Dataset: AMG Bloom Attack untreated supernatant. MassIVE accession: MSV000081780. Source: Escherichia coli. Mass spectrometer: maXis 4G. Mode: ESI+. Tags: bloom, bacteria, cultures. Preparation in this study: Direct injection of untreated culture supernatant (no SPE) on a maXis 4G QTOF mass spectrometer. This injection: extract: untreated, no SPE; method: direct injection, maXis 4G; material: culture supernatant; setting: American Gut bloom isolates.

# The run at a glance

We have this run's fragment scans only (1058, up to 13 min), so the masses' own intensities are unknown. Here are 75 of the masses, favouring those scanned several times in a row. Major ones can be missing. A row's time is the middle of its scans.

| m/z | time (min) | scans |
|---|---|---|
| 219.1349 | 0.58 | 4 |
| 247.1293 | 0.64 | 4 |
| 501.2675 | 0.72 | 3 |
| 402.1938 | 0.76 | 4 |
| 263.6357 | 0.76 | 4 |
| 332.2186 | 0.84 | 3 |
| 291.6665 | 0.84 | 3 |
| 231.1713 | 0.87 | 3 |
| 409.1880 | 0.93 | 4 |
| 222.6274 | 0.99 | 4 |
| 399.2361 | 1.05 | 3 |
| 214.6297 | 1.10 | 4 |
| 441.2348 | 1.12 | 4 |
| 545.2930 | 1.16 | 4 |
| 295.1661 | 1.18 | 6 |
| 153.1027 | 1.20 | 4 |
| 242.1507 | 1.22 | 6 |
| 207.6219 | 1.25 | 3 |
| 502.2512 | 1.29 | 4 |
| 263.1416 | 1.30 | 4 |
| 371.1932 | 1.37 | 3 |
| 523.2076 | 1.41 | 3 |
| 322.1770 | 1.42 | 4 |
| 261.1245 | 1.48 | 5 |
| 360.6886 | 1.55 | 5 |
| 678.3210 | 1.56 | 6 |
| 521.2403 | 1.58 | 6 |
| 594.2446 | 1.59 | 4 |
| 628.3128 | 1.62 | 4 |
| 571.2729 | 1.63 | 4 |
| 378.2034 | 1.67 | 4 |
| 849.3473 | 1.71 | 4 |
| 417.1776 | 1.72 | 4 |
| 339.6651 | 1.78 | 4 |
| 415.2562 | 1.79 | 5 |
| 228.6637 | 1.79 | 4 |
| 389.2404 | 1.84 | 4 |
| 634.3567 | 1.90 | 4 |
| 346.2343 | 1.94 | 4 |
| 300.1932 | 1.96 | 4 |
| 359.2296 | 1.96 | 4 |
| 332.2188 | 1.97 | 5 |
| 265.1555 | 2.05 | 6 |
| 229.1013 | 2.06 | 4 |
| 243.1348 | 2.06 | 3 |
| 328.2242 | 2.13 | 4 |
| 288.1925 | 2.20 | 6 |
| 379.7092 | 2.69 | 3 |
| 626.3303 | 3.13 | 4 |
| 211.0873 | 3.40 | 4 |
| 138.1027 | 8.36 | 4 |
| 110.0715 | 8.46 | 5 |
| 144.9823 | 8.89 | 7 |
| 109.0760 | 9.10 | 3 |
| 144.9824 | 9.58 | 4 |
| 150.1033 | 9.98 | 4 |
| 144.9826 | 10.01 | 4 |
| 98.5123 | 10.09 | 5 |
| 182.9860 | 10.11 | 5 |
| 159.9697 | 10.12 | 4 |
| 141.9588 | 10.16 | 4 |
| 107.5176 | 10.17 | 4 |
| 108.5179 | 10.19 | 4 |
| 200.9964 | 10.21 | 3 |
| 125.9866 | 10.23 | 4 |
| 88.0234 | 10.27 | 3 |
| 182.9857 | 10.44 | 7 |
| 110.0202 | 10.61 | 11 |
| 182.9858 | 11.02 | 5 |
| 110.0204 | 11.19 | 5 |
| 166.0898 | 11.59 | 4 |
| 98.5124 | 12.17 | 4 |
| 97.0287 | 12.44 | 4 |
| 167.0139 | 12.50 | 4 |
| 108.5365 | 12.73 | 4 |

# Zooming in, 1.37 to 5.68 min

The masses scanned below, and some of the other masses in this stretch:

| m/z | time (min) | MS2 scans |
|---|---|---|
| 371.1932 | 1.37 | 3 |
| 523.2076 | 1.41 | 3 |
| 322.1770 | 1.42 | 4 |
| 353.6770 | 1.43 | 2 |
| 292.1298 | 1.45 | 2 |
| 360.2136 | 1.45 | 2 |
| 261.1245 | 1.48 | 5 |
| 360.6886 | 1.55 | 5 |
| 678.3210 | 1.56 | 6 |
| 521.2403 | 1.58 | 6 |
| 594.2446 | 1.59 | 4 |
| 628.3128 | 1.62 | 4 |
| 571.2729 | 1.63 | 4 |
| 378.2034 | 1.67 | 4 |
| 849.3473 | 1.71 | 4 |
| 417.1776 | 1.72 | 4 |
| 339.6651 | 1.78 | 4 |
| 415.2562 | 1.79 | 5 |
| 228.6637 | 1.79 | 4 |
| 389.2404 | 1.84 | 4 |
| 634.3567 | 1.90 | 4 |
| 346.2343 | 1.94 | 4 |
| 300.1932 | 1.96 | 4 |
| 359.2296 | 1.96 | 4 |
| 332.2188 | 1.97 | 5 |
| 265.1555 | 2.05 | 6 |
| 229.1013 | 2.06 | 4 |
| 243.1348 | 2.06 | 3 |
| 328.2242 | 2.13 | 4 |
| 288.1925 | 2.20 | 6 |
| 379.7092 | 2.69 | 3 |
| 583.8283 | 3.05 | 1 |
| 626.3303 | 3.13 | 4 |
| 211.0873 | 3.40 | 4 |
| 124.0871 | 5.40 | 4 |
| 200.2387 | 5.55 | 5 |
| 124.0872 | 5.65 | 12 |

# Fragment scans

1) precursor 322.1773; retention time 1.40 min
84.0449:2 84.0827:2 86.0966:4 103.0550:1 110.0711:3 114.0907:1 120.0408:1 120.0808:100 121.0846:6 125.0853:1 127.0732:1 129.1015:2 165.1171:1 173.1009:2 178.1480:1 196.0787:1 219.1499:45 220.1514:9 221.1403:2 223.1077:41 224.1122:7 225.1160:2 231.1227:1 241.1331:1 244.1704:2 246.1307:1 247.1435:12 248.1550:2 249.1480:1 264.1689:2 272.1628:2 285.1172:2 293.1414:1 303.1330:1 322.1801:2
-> Likely Val-Phe-Gly, CC(C)C(N)C(=O)NC(Cc1ccccc1)C(=O)NCC(=O)O or a close isomer (C16H23N3O4, [M+H]+). (p = 0.78). Class: Polypeptides.
Peak formulas, by exact mass: 120.0808: C8H10N+ | 219.1499: C13H19N2O+ | 223.1077: C11H15N2O3+ (C5H9NO lost) | 247.1435: C14H19N2O2+ (C2H5NO2 lost) | 322.1801: C16H24N3O4+ precursor

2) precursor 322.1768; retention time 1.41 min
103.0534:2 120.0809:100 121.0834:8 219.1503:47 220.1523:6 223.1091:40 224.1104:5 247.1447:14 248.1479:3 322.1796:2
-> Likely Val-Phe-Gly, CC(C)C(N)C(=O)NC(Cc1ccccc1)C(=O)NCC(=O)O or a close isomer (C16H23N3O4, [M+H]+). (p = 0.79). Class: Polypeptides.
Peak formulas, by exact mass: 120.0809: C8H10N+ | 219.1503: C13H19N2O+ | 223.1091: C11H15N2O3+ (C5H9NO lost) | 247.1447: C14H19N2O2+ (C2H5NO2 lost) | 322.1796: C16H24N3O4+ precursor

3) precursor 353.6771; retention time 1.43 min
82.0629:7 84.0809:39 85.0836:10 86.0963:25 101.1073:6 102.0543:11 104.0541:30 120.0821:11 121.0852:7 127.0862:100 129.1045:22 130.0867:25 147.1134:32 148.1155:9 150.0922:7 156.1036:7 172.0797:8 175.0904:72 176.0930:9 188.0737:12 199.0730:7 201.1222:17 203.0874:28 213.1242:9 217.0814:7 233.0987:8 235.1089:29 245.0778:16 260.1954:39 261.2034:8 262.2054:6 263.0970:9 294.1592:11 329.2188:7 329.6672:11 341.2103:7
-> Fragments with one fitting formula: 150.0922 C9H12NO+, 121.0852 C5H13O3+, 102.0543 C4H8NO2+, 101.1073 C5H13N2+, 86.0963 C5H12N+, 84.0809 C5H10N+. Often a marker: 86.0963 (leucine or isoleucine immonium), 84.0809 (lysine or pipecolate immonium); isomers are possible. No formula scored well. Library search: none.

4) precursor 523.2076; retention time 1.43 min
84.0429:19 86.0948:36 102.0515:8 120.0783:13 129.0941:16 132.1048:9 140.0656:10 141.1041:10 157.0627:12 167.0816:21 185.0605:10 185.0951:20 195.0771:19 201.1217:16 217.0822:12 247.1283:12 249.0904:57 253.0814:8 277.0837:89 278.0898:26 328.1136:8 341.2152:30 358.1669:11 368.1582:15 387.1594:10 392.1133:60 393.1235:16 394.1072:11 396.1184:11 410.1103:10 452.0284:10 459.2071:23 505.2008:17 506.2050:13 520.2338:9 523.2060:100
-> Likely formula C20H34N4O10S ([M+H]+, ion C20H35N4O10S+). (p = 0.88). Class: Polypeptides.
Peak formulas, by exact mass: 157.0627: C9H7N3+• | 167.0816: C8H11N2O2+ | 185.0951: C11H11N3+• | 195.0771: C9H11N2O3+ | 217.0822: C8H13N2O5+ | 277.0837: C13H13N2O5+ | 368.1582: C17H24N2O7+• | 387.1594: C17H27N2O6S+ | 392.1133: C14H22N3O8S+ | 394.1072: C17H20N3O6S+ | 396.1184: C14H24N2O9S+• | 410.1103: C15H24NO10S+ | 459.2071: C19H31N4O9+ (CH4OS lost) | 506.2050: C20H34N4O9S+• | 523.2060: C20H35N4O10S+ precursor

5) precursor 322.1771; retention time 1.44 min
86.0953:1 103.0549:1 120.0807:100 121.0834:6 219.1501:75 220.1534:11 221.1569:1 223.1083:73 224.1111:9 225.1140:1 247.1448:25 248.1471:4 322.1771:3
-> Likely Val-Phe-Gly, CC(C)C(N)C(=O)NC(Cc1ccccc1)C(=O)NCC(=O)O or a close isomer (C16H23N3O4, [M+H]+). (p = 0.79). Class: Polypeptides.
Peak formulas, by exact mass: 120.0807: C8H10N+ | 219.1501: C13H19N2O+ | 223.1083: C11H15N2O3+ (C5H9NO lost) | 247.1448: C14H19N2O2+ (C2H5NO2 lost) | 322.1771: C16H24N3O4+ precursor

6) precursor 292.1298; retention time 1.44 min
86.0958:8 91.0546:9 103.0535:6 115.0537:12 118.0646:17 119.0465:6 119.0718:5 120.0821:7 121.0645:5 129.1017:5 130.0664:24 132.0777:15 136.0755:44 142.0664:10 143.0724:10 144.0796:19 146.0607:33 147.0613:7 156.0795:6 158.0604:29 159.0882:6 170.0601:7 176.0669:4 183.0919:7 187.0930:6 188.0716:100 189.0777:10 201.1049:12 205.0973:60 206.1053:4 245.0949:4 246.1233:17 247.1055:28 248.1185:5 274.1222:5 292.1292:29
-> Likely NC(CO)C(=O)NC(Cc1c[nH]c2ccccc12)C(=O)O or a close isomer (C14H17N3O4, [M+H]+). (p = 0.72). Class: Carboxylic acids and derivatives.
Peak formulas, by exact mass: 86.0958: C5H12N+ | 91.0546: C7H7+ | 103.0535: C8H7+ | 115.0537: C9H7+ | 118.0646: C8H8N+ | 121.0645: C8H9O+ | 129.1017: C6H13N2O+ | 132.0777: C4H10N3O2+ | 136.0755: C8H10NO+ | 146.0607: C9H8NO+ | 158.0604: C10H8NO+ | 170.0601: C11H8NO+ | 176.0669: C5H10N3O4+ | 183.0919: C12H11N2+ | 188.0716: C11H10NO2+ | 205.0973: C11H13N2O2+ (C3H5NO2 lost) | 246.1233: C13H16N3O2+ (CH2O2 lost) | 292.1292: C14H18N3O4+ precursor

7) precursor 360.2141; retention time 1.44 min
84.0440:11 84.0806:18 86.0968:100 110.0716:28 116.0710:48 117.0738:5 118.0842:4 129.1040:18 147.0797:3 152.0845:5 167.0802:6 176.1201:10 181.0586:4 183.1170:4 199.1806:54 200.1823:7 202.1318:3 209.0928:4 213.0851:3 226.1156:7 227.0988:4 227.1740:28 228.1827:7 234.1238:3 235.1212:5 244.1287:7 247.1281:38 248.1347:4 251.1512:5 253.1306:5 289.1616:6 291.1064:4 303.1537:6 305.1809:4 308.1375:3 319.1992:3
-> Ion formula probably C16H30N3O6+. (p = 0.58).
Candidates for C16H29N3O6 [M+H]+, with the chance of each: Ile-Ile-Asp, CCC(C)C(N)C(=O)NC(C(=O)NC(CC(=O)O)C(=O)O)C(C)CC: 0.19 | Leu-Leu-Asp, CC(C)CC(N)C(=O)NC(CC(C)C)C(=O)NC(CC(=O)O)C(=O)O: 0.13 | Leu-Ile-Asp, CCC(C)C(NC(=O)C(N)CC(C)C)C(=O)NC(CC(=O)O)C(=O)O: 0.06 | Ile-Leu-Asp, CCC(C)C(N)C(=O)NC(CC(C)C)C(=O)NC(CC(=O)O)C(=O)O: 0.05 | Leu-Asp-Leu, CC(C)CC(N)C(=O)NC(CC(=O)O)C(=O)NC(CC(C)C)C(=O)O: 0.04 | other: 0.53
Peak formulas, by exact mass: 84.0440: C4H6NO+ | 84.0806: C5H10N+ | 86.0968: C5H12N+ | 110.0716: C5H8N3+ | 116.0710: C5H10NO2+ | 183.1170: C14H15+ | 199.1806: C11H23N2O+ | 244.1287: C10H18N3O4+ | 247.1281: C10H19N2O5+ | 303.1537: C13H23N2O6+ (C3H7N lost)

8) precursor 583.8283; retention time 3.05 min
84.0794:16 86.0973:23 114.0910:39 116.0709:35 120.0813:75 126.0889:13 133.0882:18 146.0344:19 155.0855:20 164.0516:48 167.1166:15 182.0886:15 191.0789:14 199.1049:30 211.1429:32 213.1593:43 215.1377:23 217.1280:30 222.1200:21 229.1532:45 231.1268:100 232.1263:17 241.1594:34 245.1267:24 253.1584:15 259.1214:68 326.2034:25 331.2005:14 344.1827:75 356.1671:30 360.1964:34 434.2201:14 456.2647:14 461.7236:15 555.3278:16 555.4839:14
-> Fragments with one fitting formula: 155.0855 C12H11+, 120.0813 C8H10N+, 116.0709 C5H10NO2+, 86.0973 C5H12N+. Often a marker: 120.0813 (phenylalanine immonium), 86.0973 (leucine or isoleucine immonium); isomers are possible. No formula scored well. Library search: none.

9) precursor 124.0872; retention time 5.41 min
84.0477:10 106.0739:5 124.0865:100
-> Ion formula C6H10N3+; adduct and structure open. A better scan would help confirm this.

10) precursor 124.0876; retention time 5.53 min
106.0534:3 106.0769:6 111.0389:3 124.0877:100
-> Ion formula probably C6H10N3+.

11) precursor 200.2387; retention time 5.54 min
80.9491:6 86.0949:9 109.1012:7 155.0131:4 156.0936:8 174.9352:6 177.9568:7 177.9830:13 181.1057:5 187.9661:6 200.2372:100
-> Ion formula probably C13H30N+. A better scan would help confirm this.

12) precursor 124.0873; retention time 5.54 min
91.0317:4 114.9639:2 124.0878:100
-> Ion formula probably C6H10N3+. A better scan would help confirm this.

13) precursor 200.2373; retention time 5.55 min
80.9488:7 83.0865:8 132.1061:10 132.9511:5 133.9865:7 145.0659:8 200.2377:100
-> Ion formula probably C13H30N+. A better scan would help confirm this.

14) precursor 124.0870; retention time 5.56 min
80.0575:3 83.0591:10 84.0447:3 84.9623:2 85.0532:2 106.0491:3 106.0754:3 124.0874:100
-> Ion formula probably C6H10N3+. A better scan would help confirm this.

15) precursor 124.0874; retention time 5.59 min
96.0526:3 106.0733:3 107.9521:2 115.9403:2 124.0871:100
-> Ion formula probably C6H10N3+.

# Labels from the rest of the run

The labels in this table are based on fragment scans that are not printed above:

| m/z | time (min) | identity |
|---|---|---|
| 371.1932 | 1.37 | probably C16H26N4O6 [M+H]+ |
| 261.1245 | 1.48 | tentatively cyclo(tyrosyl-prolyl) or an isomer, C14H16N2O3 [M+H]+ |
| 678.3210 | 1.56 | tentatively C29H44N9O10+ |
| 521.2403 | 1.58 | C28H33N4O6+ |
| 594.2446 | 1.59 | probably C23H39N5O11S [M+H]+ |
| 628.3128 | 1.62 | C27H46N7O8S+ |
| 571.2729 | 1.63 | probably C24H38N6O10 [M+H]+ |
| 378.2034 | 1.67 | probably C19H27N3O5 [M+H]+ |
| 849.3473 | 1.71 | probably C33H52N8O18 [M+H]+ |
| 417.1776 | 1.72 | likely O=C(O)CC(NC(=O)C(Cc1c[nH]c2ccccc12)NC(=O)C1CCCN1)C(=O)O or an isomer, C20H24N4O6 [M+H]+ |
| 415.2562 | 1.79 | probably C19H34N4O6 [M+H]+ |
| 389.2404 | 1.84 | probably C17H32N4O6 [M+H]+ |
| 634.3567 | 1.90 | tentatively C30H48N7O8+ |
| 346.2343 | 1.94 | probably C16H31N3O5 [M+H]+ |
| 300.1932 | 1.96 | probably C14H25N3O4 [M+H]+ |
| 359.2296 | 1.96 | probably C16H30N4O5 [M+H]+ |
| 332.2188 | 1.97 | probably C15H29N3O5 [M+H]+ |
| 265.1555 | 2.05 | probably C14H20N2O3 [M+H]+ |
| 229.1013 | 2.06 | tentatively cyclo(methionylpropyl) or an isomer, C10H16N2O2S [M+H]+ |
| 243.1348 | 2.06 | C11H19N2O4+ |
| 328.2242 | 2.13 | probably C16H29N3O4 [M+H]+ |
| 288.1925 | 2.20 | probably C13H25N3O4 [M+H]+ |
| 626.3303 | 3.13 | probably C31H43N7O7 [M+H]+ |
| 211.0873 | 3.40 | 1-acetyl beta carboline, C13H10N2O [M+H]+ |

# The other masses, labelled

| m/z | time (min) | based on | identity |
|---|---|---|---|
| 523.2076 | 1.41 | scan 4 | probably C20H34N4O10S [M+H]+ |
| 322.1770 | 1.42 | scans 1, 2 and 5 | likely Val-Phe-Gly or an isomer, C16H23N3O4 [M+H]+ |
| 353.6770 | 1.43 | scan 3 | unlabelled |
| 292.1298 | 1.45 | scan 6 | likely NC(CO)C(=O)NC(Cc1c[nH]c2ccccc12)C(=O)O or an isomer, C14H17N3O4 [M+H]+ |
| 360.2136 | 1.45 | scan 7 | tentatively C16H30N3O6+ |
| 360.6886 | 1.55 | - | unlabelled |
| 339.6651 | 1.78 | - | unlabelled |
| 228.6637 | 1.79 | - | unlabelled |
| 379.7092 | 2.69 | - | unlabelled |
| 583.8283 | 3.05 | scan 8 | unlabelled |
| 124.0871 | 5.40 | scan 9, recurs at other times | probably C6H10N3+ (perhaps background, or a peak's tail) |
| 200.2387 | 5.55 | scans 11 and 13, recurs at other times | tentatively C13H30N+ (perhaps background, or a peak's tail) |
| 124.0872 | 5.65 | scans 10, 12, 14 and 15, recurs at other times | tentatively C6H10N3+ (perhaps background, or a peak's tail) |